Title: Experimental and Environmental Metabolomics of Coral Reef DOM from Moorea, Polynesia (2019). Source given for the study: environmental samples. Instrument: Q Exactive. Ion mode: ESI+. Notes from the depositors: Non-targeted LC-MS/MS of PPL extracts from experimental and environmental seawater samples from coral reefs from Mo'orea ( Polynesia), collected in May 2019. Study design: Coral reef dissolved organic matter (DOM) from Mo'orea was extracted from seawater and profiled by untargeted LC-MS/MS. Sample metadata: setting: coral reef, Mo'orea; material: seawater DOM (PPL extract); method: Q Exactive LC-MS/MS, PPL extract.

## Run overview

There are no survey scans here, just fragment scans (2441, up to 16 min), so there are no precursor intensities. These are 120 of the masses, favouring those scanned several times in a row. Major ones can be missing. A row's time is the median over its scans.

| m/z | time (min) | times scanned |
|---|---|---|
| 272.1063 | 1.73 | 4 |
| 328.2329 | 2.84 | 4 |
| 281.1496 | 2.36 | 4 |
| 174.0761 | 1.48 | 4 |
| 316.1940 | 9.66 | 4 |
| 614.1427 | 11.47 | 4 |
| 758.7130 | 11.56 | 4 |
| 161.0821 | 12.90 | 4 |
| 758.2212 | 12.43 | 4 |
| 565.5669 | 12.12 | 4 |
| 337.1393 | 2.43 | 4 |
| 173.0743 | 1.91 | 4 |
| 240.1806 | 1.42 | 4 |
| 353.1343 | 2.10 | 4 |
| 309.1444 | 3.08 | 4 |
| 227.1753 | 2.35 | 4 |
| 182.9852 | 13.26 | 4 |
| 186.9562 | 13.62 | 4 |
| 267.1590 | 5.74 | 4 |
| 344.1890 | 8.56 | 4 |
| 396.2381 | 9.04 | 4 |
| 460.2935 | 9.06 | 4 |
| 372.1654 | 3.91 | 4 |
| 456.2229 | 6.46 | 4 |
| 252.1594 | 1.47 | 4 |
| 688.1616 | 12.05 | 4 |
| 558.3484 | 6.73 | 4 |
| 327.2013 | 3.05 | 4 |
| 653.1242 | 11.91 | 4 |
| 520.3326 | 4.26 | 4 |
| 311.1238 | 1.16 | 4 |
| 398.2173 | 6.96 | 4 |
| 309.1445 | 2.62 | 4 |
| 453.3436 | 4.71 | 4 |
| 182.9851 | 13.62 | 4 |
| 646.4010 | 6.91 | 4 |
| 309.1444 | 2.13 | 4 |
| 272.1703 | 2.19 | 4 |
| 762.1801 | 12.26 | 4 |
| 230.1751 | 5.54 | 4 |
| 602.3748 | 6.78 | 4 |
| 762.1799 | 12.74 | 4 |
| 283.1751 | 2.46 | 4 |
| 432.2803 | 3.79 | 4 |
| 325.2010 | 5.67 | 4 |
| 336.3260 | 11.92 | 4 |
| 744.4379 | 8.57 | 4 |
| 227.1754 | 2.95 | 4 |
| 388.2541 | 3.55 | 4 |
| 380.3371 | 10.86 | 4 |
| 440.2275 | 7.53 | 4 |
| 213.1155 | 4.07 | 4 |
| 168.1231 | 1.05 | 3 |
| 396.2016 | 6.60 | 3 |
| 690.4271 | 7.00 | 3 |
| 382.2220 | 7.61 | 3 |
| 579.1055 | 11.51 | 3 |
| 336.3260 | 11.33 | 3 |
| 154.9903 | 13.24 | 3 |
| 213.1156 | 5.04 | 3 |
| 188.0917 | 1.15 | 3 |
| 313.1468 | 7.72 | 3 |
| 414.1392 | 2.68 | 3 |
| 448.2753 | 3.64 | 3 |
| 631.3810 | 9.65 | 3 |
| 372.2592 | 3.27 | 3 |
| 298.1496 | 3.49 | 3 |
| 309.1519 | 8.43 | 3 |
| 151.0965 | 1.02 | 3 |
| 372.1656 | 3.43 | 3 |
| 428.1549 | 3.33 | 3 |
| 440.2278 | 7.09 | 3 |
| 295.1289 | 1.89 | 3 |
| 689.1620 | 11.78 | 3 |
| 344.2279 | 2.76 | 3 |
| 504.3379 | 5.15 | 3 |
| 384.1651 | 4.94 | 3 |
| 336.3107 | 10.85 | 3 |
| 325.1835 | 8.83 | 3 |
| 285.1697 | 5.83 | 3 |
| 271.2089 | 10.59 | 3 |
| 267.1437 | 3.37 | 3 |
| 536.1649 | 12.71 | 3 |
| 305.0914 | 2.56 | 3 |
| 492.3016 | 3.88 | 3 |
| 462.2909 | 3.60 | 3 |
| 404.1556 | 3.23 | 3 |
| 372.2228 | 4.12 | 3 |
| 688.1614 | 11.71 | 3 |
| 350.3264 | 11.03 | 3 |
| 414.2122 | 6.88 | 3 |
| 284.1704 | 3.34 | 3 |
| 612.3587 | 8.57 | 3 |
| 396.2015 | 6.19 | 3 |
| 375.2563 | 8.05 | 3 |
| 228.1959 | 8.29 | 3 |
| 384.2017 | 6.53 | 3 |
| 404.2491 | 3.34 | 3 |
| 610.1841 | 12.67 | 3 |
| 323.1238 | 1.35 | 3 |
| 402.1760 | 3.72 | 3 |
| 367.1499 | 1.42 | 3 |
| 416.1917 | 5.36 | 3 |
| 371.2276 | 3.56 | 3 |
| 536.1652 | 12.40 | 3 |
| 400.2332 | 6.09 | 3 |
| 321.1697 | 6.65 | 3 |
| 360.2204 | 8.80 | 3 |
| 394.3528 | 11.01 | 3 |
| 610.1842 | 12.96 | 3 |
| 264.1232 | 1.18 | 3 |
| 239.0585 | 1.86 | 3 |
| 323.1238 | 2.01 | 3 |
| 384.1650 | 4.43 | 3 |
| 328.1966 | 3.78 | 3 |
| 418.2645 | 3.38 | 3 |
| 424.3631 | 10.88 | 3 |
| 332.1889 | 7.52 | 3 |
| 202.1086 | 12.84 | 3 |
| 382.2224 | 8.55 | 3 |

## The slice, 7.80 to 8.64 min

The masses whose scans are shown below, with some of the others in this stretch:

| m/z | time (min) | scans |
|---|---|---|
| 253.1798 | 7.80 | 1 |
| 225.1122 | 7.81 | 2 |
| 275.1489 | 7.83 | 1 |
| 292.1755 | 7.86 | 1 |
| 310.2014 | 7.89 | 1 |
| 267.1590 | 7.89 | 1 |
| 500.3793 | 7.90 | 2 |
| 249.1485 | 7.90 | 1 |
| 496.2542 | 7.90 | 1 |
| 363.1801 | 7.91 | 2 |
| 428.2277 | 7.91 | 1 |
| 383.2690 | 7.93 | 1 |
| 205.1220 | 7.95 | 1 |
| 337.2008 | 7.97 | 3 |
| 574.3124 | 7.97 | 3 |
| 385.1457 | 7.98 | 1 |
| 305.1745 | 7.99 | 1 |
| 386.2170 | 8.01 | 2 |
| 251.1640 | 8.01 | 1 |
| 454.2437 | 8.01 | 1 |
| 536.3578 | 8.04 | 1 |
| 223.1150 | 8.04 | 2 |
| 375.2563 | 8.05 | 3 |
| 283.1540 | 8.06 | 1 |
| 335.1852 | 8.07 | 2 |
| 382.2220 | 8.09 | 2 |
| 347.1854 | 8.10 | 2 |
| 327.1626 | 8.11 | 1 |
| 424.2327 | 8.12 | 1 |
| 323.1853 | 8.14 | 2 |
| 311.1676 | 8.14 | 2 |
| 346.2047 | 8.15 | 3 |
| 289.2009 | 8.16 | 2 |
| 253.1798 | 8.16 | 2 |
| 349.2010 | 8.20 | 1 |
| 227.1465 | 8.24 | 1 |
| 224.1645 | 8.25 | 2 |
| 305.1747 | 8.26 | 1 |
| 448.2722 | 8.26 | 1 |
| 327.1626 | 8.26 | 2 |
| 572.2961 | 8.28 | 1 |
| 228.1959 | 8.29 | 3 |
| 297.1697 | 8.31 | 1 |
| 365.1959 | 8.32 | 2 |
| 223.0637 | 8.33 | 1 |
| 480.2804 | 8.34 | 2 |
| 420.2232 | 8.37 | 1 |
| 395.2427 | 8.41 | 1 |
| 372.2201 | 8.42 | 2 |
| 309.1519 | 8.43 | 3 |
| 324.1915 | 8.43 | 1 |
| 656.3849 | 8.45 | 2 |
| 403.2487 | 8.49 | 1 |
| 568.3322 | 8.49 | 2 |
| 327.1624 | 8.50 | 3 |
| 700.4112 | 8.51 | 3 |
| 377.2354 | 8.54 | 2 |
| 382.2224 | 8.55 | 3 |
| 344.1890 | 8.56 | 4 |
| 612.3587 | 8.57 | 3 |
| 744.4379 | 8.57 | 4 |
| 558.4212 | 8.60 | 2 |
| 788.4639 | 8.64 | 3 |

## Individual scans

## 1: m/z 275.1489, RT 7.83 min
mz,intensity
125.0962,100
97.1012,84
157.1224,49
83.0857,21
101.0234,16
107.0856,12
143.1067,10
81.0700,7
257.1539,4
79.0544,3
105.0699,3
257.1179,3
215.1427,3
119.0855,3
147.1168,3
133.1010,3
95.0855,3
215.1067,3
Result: Ion C13H23O6+, likely [M+H]+ of C13H22O6; structure open.
Peaks: 81.0700 = C6H9+ loss of C7H14O6; 83.0857 = C6H11+ loss of C7H12O6; 97.1012 = C7H13+ loss of C6H10O6; 101.0234 = C4H5O3+ loss of C9H18O3; 107.0856 = C8H11+ loss of C5H12O6; 125.0962 = C8H13O+ loss of C5H10O5; 143.1067 = C8H15O2+ loss of C5H8O4; 157.1224 = C9H17O2+ loss of C4H6O4

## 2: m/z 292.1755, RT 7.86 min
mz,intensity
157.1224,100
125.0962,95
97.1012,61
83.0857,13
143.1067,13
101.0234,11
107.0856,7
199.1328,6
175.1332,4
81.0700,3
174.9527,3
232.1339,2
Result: Elutes with scan 1, and the two masses fit one molecule, C13H22O6, as [M+H]+ there and [M+NH4]+ here. The ion is then C13H26NO6+.
Peaks: 83.0857 = C6H11+; 97.1012 = C7H13+ loss of C6H13NO6; 101.0234 = C4H5O3+ loss of C9H21NO3; 107.0856 = C8H11+; 125.0962 = C8H13O+ loss of C5H13NO5; 143.1067 = C8H15O2+ loss of C5H11NO4; 157.1224 = C9H17O2+ loss of C4H9NO4; 199.1328 = C11H19O3+ loss of C2H7NO3

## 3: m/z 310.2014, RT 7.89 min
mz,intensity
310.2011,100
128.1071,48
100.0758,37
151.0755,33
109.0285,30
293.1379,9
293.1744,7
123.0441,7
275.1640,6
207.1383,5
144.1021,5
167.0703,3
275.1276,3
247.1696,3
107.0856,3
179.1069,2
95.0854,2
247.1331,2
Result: Ion formula C17H28NO4+; adduct and structure open.
Peaks: 95.0854 = C7H11+; 100.0758 = C5H10NO+; 107.0856 = C8H11+; 109.0285 = C6H5O2+; 123.0441 = C7H7O2+ loss of C10H21NO2; 128.1071 = C7H14NO+ loss of C10H14O3; 144.1021 = C7H14NO2+ loss of C10H14O2; 151.0755 = C9H11O2+ loss of C8H17NO2; 167.0703 = C9H11O3+ loss of C8H17NO; 179.1069 = C11H15O2+ loss of C6H13NO2; 207.1383 = C13H19O2+ loss of C4H9NO2; 247.1331 = C15H19O3+; 247.1696 = C16H23O2+ loss of CH5NO2; 275.1640 = C17H23O3+ loss of H2O + NH3; 293.1744 = C17H25O4+ loss of NH3; 310.2011 = C17H28NO4+ precursor

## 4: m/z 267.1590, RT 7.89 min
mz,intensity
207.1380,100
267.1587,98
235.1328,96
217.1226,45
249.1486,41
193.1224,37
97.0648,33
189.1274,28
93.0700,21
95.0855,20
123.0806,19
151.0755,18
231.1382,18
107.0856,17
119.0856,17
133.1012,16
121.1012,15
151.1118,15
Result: Ion formula C15H23O4+; adduct and structure open.
Peaks: 93.0700 = C7H9+ loss of C8H14O4; 95.0855 = C7H11+ loss of C8H12O4; 97.0648 = C6H9O+ loss of C9H14O3; 107.0856 = C8H11+ loss of C7H12O4; 119.0856 = C9H11+ loss of C6H12O4; 121.1012 = C9H13+ loss of C6H10O4; 123.0806 = C8H11O+ loss of C7H12O3; 133.1012 = C10H13+ loss of C5H10O4; 151.0755 = C9H11O2+ loss of C6H12O2; 151.1118 = C10H15O+ loss of C5H8O3; 189.1274 = C13H17O+ loss of C2H6O3; 193.1224 = C12H17O2+ loss of C3H6O2; 207.1380 = C13H19O2+ loss of C2H4O2; 217.1226 = C14H17O2+; 231.1382 = C15H19O2+ loss of 2 H2O; 235.1328 = C14H19O3+ loss of CH4O; 249.1486 = C15H21O3+ loss of H2O; 267.1587 = C15H23O4+ precursor

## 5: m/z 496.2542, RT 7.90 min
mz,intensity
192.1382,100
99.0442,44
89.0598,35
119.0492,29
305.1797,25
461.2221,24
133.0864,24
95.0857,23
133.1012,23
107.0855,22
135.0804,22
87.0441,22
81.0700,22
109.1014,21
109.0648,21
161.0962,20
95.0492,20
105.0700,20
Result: Ion formula C25H38NO9+; adduct and structure open.
Peaks: 81.0700 = C6H9+; 87.0441 = C4H7O2+; 89.0598 = C4H9O2+; 95.0492 = C6H7O+; 95.0857 = C7H11+; 99.0442 = C5H7O2+; 105.0700 = C8H9+; 107.0855 = C8H11+; 109.0648 = C7H9O+; 109.1014 = C8H13+; 119.0492 = C8H7O+; 133.0864 = C6H13O3+; 133.1012 = C10H13+; 135.0804 = C9H11O+; 161.0962 = C11H13O+; 192.1382 = C12H18NO+

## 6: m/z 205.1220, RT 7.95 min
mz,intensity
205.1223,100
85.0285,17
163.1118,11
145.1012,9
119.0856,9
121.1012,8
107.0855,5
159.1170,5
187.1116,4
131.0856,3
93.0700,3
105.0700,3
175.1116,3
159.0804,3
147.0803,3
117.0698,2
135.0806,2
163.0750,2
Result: Ion formula C13H17O2+; adduct and structure open.
Peaks: 85.0285 = C4H5O2+ loss of C9H12; 93.0700 = C7H9+ loss of C6H8O2; 105.0700 = C8H9+ loss of C5H8O2; 107.0855 = C8H11+ loss of C5H6O2; 117.0698 = C9H9+ loss of C4H8O2; 119.0856 = C9H11+ loss of C4H6O2; 121.1012 = C9H13+ loss of C4H4O2; 131.0856 = C10H11+ loss of C3H6O2; 135.0806 = C9H11O+ loss of C4H6O; 145.1012 = C11H13+ loss of C2H4O2; 147.0803 = C10H11O+ loss of C3H6O; 159.0804 = C11H11O+ loss of C2H6O; 159.1170 = C12H15+ loss of CH2O2; 163.0750 = C10H11O2+ loss of C3H6; 163.1118 = C11H15O+ loss of C2H2O; 175.1116 = C12H15O+ loss of CH2O; 187.1116 = C13H15O+ loss of H2O; 205.1223 = C13H17O2+ precursor

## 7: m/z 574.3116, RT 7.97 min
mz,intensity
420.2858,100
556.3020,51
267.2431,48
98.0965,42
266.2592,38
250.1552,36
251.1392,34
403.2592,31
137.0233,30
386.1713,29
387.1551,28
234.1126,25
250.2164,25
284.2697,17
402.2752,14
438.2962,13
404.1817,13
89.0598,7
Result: Ion C30H44N3O8+, likely [M+H]+ of C30H43N3O8; structure open.
Peaks: 98.0965 = C6H12N+; 137.0233 = C7H5O3+; 234.1126 = C13H16NO3+; 250.1552 = C13H20N3O2+; 250.2164 = C16H28NO+; 251.1392 = C13H19N2O3+; 266.2592 = C16H32N3+; 267.2431 = C16H31N2O+; 284.2697 = C16H34N3O+; 386.1713 = C20H24N3O5+ loss of C10H20O3; 387.1551 = C20H23N2O6+ loss of C10H21NO2; 402.2752 = C23H36N3O3+ loss of C7H8O5; 403.2592 = C23H35N2O4+ loss of C7H9NO4; 404.1817 = C20H26N3O6+ loss of C10H18O2; 420.2858 = C23H38N3O4+ loss of C7H6O4; 438.2962 = C23H40N3O5+ loss of C7H4O3; 556.3020 = C30H42N3O7+ loss of H2O

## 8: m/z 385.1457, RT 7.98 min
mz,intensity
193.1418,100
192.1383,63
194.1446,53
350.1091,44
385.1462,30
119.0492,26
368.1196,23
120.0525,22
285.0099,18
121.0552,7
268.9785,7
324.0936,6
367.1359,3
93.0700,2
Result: Neutral losses: NH3 to 368.1196, H2O + NH3 to 350.1091.

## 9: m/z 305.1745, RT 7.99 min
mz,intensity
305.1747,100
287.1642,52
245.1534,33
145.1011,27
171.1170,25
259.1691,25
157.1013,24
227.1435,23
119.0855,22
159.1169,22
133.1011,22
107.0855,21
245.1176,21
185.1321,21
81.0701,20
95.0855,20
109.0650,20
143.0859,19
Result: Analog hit: parthenolide | C=C1C(=O)OC2C1CCC(C)=CCCC1(C)OC21 | [M+H]+ | delta +56.0262 | +C3H4O. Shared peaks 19, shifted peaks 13. Ion C18H25O4+, neutral C18H24O4. The link is tentative.
Peaks: 81.0701 = C6H9+; 95.0855 = C7H11+; 107.0855 = C8H11+ loss of C10H14O4; 109.0650 = C7H9O+ loss of C11H16O3; 119.0855 = C9H11+ loss of C9H14O4; 133.1011 = C10H13+ loss of C8H12O4; 143.0859 = C11H11+ loss of C7H14O4; 145.1011 = C11H13+ loss of C7H12O4; 157.1013 = C12H13+ loss of C6H12O4; 159.1169 = C12H15+ loss of C6H10O4; 171.1170 = C13H15+ loss of C5H10O4; 185.1321 = C14H17+ loss of C4H8O4; 227.1435 = C16H19O+ loss of C2H6O3; 245.1176 = C15H17O3+ loss of C3H8O; 245.1534 = C16H21O2+ loss of C2H4O2; 259.1691 = C17H23O2+ loss of CH2O2; 287.1642 = C18H23O3+ loss of H2O; 305.1747 = C18H25O4+ precursor

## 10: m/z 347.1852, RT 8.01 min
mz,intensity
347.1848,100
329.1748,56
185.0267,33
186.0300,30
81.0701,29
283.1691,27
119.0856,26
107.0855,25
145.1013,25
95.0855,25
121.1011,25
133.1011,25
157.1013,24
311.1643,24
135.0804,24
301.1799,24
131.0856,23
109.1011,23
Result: Ion formula C20H27O5+; adduct and structure open.
Peaks: 81.0701 = C6H9+; 95.0855 = C7H11+; 107.0855 = C8H11+; 109.1011 = C8H13+; 119.0856 = C9H11+; 121.1011 = C9H13+; 131.0856 = C10H11+; 133.1011 = C10H13+; 135.0804 = C9H11O+; 145.1013 = C11H13+; 157.1013 = C12H13+ loss of C8H14O5; 283.1691 = C19H23O2+ loss of CH2O2 + H2O; 301.1799 = C19H25O3+ loss of CH2O2; 311.1643 = C20H23O3+ loss of 2 H2O; 329.1748 = C20H25O4+ loss of H2O; 347.1848 = C20H27O5+ precursor

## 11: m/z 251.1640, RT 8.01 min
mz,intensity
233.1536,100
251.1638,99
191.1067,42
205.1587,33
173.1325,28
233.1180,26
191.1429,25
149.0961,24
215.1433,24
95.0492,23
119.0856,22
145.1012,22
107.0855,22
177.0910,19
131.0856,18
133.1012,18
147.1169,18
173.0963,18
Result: Ion C15H23O3+, likely [M+H]+ of C15H22O3; structure open.
Peaks: 95.0492 = C6H7O+ loss of C9H16O2; 107.0855 = C8H11+ loss of C7H12O3; 119.0856 = C9H11+ loss of C6H12O3; 131.0856 = C10H11+ loss of C5H12O3; 133.1012 = C10H13+ loss of C5H10O3; 145.1012 = C11H13+ loss of C4H10O3; 147.1169 = C11H15+ loss of C4H8O3; 149.0961 = C10H13O+ loss of C5H10O2; 173.0963 = C12H13O+; 173.1325 = C13H17+ loss of C2H6O3; 177.0910 = C11H13O2+ loss of C4H10O; 191.1067 = C12H15O2+ loss of C3H8O; 191.1429 = C13H19O+ loss of C2H4O2; 205.1587 = C14H21O+ loss of CH2O2; 215.1433 = C15H19O+ loss of 2 H2O; 233.1536 = C15H21O2+ loss of H2O; 251.1638 = C15H23O3+ precursor

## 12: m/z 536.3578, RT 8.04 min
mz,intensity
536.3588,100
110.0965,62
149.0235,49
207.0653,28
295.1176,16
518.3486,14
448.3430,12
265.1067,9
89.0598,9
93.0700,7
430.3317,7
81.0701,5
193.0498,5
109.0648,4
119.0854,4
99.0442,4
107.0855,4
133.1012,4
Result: Tentative composition C30H50NO7+.
Peaks: 81.0701 = C6H9+; 93.0700 = C7H9+; 99.0442 = C5H7O2+; 107.0855 = C8H11+; 109.0648 = C7H9O+; 110.0965 = C7H12N+; 119.0854 = C9H11+; 133.1012 = C10H13+; 149.0235 = C8H5O3+; 193.0498 = C10H9O4+; 207.0653 = C11H11O4+; 265.1067 = C14H17O5+; 295.1176 = C15H19O6+; 430.3317 = C27H44NO3+ loss of C3H6O4; 448.3430 = C27H46NO4+ loss of C3H4O3; 518.3486 = C30H48NO6+ loss of H2O; 536.3588 = C30H50NO7+ precursor

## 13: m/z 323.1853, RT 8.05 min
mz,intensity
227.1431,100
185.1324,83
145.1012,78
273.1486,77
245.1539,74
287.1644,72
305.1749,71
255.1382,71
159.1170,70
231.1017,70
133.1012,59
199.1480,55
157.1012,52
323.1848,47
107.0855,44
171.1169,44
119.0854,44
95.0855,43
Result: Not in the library, but it fragments like Verrucarol (CC1=CC2OC3CC(O)C(C)(C2(CO)CC1)C31CO1) offset by +56.0262 = +C3H4O. (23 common, 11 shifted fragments) Formula C18H26O5, [M+H]+. The link is tentative.
Peaks: 95.0855 = C7H11+; 107.0855 = C8H11+; 119.0854 = C9H11+; 133.1012 = C10H13+ loss of C8H14O5; 145.1012 = C11H13+ loss of C7H14O5; 157.1012 = C12H13+ loss of C6H14O5; 159.1170 = C12H15+ loss of C6H12O5; 171.1169 = C13H15+ loss of C5H12O5; 185.1324 = C14H17+ loss of C4H10O5; 227.1431 = C16H19O+; 245.1539 = C16H21O2+ loss of C2H6O3; 287.1644 = C18H23O3+ loss of 2 H2O; 305.1749 = C18H25O4+ loss of H2O; 323.1848 = C18H27O5+ precursor

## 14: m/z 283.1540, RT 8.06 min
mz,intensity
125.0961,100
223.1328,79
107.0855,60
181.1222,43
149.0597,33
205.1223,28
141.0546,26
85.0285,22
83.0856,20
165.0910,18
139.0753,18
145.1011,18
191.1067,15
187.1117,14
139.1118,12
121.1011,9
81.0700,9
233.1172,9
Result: Ion formula C15H23O5+; adduct and structure open.
Peaks: 81.0700 = C6H9+; 83.0856 = C6H11+; 85.0285 = C4H5O2+ loss of C11H18O3; 107.0855 = C8H11+ loss of C7H12O5; 121.1011 = C9H13+ loss of C6H10O5; 125.0961 = C8H13O+ loss of C7H10O4; 139.0753 = C8H11O2+ loss of C7H12O3; 139.1118 = C9H15O+ loss of C6H8O4; 141.0546 = C7H9O3+ loss of C8H14O2; 145.1011 = C11H13+ loss of C4H10O5; 149.0597 = C9H9O2+ loss of C6H14O3; 165.0910 = C10H13O2+ loss of C5H10O3; 181.1222 = C11H17O2+ loss of C4H6O3; 187.1117 = C13H15O+; 191.1067 = C12H15O2+ loss of C3H8O3; 205.1223 = C13H17O2+ loss of C2H6O3; 223.1328 = C13H19O3+ loss of C2H4O2; 233.1172 = C14H17O3+

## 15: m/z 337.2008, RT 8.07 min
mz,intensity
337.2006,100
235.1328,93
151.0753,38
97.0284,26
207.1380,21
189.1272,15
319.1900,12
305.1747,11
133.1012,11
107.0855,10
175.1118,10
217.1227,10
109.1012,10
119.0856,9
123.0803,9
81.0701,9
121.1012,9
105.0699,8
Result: Ion formula C19H29O5+; adduct and structure open.
Peaks: 81.0701 = C6H9+; 97.0284 = C5H5O2+; 105.0699 = C8H9+; 107.0855 = C8H11+; 109.1012 = C8H13+; 119.0856 = C9H11+; 121.1012 = C9H13+; 123.0803 = C8H11O+; 133.1012 = C10H13+; 151.0753 = C9H11O2+ loss of C10H18O3; 175.1118 = C12H15O+ loss of C7H14O4; 189.1272 = C13H17O+ loss of C6H12O4; 207.1380 = C13H19O2+ loss of C6H10O3; 217.1227 = C14H17O2+ loss of C5H12O3; 235.1328 = C14H19O3+ loss of C5H10O2; 305.1747 = C18H25O4+ loss of CH4O; 319.1900 = C19H27O4+ loss of H2O; 337.2006 = C19H29O5+ precursor

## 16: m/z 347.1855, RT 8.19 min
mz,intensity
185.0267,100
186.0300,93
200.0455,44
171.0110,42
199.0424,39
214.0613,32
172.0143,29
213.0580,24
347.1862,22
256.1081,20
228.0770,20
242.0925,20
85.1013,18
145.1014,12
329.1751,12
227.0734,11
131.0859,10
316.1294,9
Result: Tentative composition C20H27O5+. This scan alone may not settle the call.

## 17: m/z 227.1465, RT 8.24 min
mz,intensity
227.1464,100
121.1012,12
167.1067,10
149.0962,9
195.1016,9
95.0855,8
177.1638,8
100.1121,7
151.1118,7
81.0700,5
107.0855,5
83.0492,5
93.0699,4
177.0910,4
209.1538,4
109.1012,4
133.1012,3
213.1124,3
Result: Ion C13H23OS+, likely [M+H]+ of C13H22OS; structure open. This scan alone may not settle the call.
Peaks: 81.0700 = C6H9+ loss of C7H14OS; 83.0492 = C5H7O+ loss of C8H16S; 93.0699 = C7H9+ loss of C6H14OS; 95.0855 = C7H11+ loss of C6H12OS; 107.0855 = C8H11+ loss of C5H12OS; 109.1012 = C8H13+ loss of C5H10OS; 121.1012 = C9H13+ loss of C4H10OS; 133.1012 = C10H13+; 149.0962 = C10H13O+; 151.1118 = C10H15O+ loss of C3H8S; 177.1638 = C13H21+ loss of H2OS; 227.1464 = C13H23OS+ precursor

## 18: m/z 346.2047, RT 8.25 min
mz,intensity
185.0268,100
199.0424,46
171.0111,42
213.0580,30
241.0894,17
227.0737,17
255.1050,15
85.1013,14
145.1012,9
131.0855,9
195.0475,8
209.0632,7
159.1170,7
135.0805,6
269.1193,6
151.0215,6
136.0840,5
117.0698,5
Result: Tentative composition C17H32NO4S+.
Peaks: 85.1013 = C6H13+; 117.0698 = C9H9+; 131.0855 = C10H11+; 135.0805 = C9H11O+; 145.1012 = C11H13+; 151.0215 = C8H7OS+; 159.1170 = C12H15+; 171.0111 = C7H7O3S+; 185.0268 = C8H9O3S+

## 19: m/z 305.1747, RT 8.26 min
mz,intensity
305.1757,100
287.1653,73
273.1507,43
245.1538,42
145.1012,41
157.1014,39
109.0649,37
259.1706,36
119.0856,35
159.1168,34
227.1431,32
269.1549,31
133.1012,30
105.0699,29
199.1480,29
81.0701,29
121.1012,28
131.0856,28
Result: Ion formula C18H25O4+; adduct and structure open.
Peaks: 81.0701 = C6H9+; 105.0699 = C8H9+; 109.0649 = C7H9O+ loss of C11H16O3; 119.0856 = C9H11+ loss of C9H14O4; 121.1012 = C9H13+ loss of C9H12O4; 131.0856 = C10H11+ loss of C8H14O4; 133.1012 = C10H13+ loss of C8H12O4; 145.1012 = C11H13+ loss of C7H12O4; 157.1014 = C12H13+ loss of C6H12O4; 159.1168 = C12H15+ loss of C6H10O4; 199.1480 = C15H19+ loss of C3H6O4; 227.1431 = C16H19O+ loss of C2H6O3; 245.1538 = C16H21O2+ loss of C2H4O2; 305.1757 = C18H25O4+ precursor

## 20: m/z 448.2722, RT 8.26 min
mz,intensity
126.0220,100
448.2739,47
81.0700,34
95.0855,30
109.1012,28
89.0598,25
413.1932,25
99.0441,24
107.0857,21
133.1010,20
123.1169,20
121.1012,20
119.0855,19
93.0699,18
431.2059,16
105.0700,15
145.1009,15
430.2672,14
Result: Ion formula C22H42NO6S+; adduct and structure open.
Peaks: 81.0700 = C6H9+; 93.0699 = C7H9+; 95.0855 = C7H11+; 99.0441 = C5H7O2+; 105.0700 = C8H9+; 107.0857 = C8H11+; 109.1012 = C8H13+; 119.0855 = C9H11+; 121.1012 = C9H13+; 123.1169 = C9H15+; 126.0220 = C2H8NO3S+; 133.1010 = C10H13+; 145.1009 = C11H13+; 448.2739 = C22H42NO6S+ precursor

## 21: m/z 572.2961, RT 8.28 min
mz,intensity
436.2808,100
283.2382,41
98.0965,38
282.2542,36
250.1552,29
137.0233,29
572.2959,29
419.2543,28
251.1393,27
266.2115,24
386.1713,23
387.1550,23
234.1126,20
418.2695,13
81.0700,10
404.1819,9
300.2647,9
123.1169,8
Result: Tentative composition C30H42N3O8+.
Peaks: 81.0700 = C6H9+; 98.0965 = C6H12N+; 123.1169 = C9H15+; 137.0233 = C7H5O3+; 234.1126 = C13H16NO3+; 250.1552 = C13H20N3O2+; 251.1393 = C13H19N2O3+; 266.2115 = C16H28NO2+; 282.2542 = C16H32N3O+; 283.2382 = C16H31N2O2+; 300.2647 = C16H34N3O2+; 386.1713 = C20H24N3O5+ loss of C10H18O3; 387.1550 = C20H23N2O6+ loss of C10H19NO2; 404.1819 = C20H26N3O6+ loss of C10H16O2; 418.2695 = C23H36N3O4+ loss of C7H6O4; 419.2543 = C23H35N2O5+ loss of C7H7NO3; 436.2808 = C23H38N3O5+ loss of C7H4O3; 572.2959 = C30H42N3O8+ precursor

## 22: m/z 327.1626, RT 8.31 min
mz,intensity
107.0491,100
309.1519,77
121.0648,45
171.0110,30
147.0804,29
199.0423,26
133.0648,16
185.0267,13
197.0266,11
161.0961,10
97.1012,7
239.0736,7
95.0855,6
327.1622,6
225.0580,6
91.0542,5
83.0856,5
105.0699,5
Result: Tentative composition C17H27O4S+.
Peaks: 83.0856 = C6H11+; 91.0542 = C7H7+; 95.0855 = C7H11+; 97.1012 = C7H13+; 105.0699 = C8H9+; 107.0491 = C7H7O+; 121.0648 = C8H9O+; 133.0648 = C9H9O+ loss of C8H18O3S; 147.0804 = C10H11O+ loss of C7H16O3S; 161.0961 = C11H13O+ loss of C6H14O3S; 171.0110 = C7H7O3S+ loss of C10H20O; 185.0267 = C8H9O3S+ loss of C9H18O; 197.0266 = C9H9O3S+ loss of C8H18O; 199.0423 = C9H11O3S+ loss of C8H16O; 225.0580 = C11H13O3S+ loss of C6H14O; 239.0736 = C12H15O3S+ loss of C5H12O; 309.1519 = C17H25O3S+ loss of H2O; 327.1622 = C17H27O4S+ precursor

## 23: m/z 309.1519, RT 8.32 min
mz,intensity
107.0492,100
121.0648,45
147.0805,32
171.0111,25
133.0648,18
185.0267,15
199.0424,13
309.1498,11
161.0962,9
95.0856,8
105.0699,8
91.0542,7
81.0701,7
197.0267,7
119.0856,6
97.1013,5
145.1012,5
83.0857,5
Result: Ranked ion formulas (unconfirmed): C17H25O3S+ 0.88. If C17H25O3S+: assigned ions: 199.0424 C9H11O3S+, 197.0267 C9H9O3S+, 185.0267 C8H9O3S+, 171.0111 C7H7O3S+, 161.0962 C11H13O+, 147.0805 C10H11O+, 145.1012 C11H13+, 133.0648 C9H9O+, 121.0648 C8H9O+, 119.0856 C9H11+, 107.0492 C7H7O+, 105.0699 C8H9+, 97.1013 C7H13+, 95.0856 C7H11+, 91.0542 C7H7+, 83.0857 C6H11+, 81.0701 C6H9+.

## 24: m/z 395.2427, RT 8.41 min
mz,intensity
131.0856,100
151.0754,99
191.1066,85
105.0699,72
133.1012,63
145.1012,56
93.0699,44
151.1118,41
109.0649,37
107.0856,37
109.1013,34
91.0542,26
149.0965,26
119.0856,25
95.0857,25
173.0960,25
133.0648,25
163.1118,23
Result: Level 3: related to the [M+H]+ ion of 5-[5-(acetyloxymethyl)-1,2,4a-trimethyl-7-oxo-3,4,8,8a-tetrahydro-2H-naphthalen-1-yl]-3-methylpentanoic acid, CC(=O)OCC1=CC(=O)CC2C1(C)CCC(C)C2(C)CCC(C)CC(=O)O, with +O (+15.9949 Da). 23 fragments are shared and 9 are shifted. Ion C22H35O6+, neutral C22H34O6. The link is tentative.
Peaks: 91.0542 = C7H7+; 93.0699 = C7H9+; 95.0857 = C7H11+; 105.0699 = C8H9+; 107.0856 = C8H11+; 109.0649 = C7H9O+; 109.1013 = C8H13+; 119.0856 = C9H11+; 131.0856 = C10H11+; 133.0648 = C9H9O+; 133.1012 = C10H13+; 145.1012 = C11H13+; 149.0965 = C10H13O+; 151.0754 = C9H11O2+; 151.1118 = C10H15O+; 163.1118 = C11H15O+; 173.0960 = C12H13O+; 191.1066 = C12H15O2+

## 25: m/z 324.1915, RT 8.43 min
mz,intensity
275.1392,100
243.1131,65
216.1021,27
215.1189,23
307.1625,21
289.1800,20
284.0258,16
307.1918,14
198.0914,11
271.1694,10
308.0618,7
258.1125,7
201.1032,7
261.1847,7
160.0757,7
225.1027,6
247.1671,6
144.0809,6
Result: Ion C16H26N3O4+, likely [M+NH4]+ of C16H22N2O4; structure open.
Peaks: 144.0809 = C10H10N+ loss of C6H16N2O4; 160.0757 = C10H10NO+ loss of C6H16N2O3; 198.0914 = C13H12NO+; 215.1189 = C13H15N2O+; 216.1021 = C13H14NO2+; 225.1027 = C14H13N2O+; 243.1131 = C14H15N2O2+; 275.1392 = C15H19N2O3+

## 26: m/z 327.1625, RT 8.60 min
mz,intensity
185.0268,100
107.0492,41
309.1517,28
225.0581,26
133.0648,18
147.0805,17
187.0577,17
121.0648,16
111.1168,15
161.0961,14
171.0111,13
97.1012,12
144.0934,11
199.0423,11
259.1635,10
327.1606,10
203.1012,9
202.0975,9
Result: Tentative composition C17H27O4S+.
Peaks: 97.1012 = C7H13+; 107.0492 = C7H7O+; 111.1168 = C8H15+; 121.0648 = C8H9O+; 133.0648 = C9H9O+ loss of C8H18O3S; 144.0934 = C11H12+•; 147.0805 = C10H11O+ loss of C7H16O3S; 161.0961 = C11H13O+ loss of C6H14O3S; 171.0111 = C7H7O3S+ loss of C10H20O; 185.0268 = C8H9O3S+ loss of C9H18O; 199.0423 = C9H11O3S+ loss of C8H16O; 225.0581 = C11H13O3S+ loss of C6H14O; 309.1517 = C17H25O3S+ loss of H2O; 327.1606 = C17H27O4S+ precursor

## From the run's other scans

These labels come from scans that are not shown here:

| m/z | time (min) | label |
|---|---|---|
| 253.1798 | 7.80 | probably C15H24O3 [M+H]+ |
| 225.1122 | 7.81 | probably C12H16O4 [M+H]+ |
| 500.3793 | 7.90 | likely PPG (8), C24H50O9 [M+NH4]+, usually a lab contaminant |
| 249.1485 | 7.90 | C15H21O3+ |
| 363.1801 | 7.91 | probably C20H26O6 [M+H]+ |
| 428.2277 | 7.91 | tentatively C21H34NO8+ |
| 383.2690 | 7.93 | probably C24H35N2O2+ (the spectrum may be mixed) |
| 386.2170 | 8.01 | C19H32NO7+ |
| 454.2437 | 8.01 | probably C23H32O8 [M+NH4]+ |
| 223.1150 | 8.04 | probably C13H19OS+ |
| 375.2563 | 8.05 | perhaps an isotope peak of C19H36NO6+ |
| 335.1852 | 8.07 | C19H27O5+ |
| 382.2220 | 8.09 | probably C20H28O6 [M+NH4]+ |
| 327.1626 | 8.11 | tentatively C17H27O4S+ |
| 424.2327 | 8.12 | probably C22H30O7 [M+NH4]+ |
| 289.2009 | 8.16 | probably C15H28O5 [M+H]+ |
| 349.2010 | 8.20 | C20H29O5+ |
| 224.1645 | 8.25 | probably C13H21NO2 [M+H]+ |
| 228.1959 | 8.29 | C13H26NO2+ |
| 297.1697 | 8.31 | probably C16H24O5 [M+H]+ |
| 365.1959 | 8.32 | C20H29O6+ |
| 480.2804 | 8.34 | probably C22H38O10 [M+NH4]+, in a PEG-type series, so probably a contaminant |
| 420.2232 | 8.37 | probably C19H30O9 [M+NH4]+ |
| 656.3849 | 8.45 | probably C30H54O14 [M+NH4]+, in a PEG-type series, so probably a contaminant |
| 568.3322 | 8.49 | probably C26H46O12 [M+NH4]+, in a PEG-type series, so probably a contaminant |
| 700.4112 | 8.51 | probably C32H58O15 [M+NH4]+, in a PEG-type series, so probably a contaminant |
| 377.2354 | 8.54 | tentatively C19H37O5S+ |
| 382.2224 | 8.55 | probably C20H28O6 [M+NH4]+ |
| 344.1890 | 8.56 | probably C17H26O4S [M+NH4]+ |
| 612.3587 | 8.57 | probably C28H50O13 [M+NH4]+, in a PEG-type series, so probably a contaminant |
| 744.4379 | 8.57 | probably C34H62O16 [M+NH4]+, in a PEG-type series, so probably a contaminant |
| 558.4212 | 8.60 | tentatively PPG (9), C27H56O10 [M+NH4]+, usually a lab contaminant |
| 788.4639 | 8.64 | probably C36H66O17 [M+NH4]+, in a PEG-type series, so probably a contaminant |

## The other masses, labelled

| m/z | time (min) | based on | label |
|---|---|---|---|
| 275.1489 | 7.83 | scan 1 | probably C13H22O6 [M+H]+ |
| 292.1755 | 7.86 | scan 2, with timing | probably [M+NH4]+ of the molecule that gives 275.1489 (C13H22O6) |
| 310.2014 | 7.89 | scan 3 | C17H28NO4+ |
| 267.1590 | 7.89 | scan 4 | C15H23O4+ |
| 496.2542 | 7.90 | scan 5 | C25H38NO9+ |
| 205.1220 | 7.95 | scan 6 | C13H17O2+ |
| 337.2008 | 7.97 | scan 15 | C19H29O5+ |
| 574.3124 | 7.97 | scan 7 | probably C30H43N3O8 [M+H]+ |
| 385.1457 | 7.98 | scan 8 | unassigned |
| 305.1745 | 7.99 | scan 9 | probably C18H24O4 [M+H]+ |
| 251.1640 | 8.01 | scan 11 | probably C15H22O3 [M+H]+ |
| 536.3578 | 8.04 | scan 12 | tentatively C30H50NO7+ |
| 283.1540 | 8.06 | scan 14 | C15H23O5+ |
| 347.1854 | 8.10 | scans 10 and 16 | C20H27O5+ |
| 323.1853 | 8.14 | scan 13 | probably C18H26O5 [M+H]+ |
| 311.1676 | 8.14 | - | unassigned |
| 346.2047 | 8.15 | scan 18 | tentatively C17H32NO4S+ |
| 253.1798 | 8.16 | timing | probably [M+H-2H2O]+ of the molecule that gives 289.2009 (C15H28O5) |
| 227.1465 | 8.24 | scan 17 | probably C13H22OS [M+H]+ |
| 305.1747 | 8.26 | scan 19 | C18H25O4+ |
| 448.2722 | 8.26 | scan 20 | C22H42NO6S+ |
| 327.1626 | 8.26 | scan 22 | tentatively C17H27O4S+ |
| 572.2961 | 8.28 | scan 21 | tentatively C30H42N3O8+ |
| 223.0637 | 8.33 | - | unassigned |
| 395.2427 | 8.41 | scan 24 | probably C22H34O6 [M+H]+ |
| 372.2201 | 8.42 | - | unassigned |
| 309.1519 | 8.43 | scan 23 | unassigned |
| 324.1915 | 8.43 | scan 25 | probably C16H22N2O4 [M+NH4]+ |
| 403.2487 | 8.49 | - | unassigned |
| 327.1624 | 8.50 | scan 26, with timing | probably [M+H]+ of the molecule that gives 344.1890 (C17H26O4S) |

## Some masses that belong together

- At 7.83 min, 2 masses probably come from one molecule, C13H22O6: 275.1489 [M+H]+ and 292.1755 [M+NH4]+.
- At 8.16 min, 2 masses probably come from one molecule, C15H28O5: 289.2009 [M+H]+ and 253.1798 [M+H-2H2O]+.
- At 8.56 min, 2 masses probably come from one molecule, C17H26O4S: 344.1890 [M+NH4]+ and 327.1624 [M+H]+.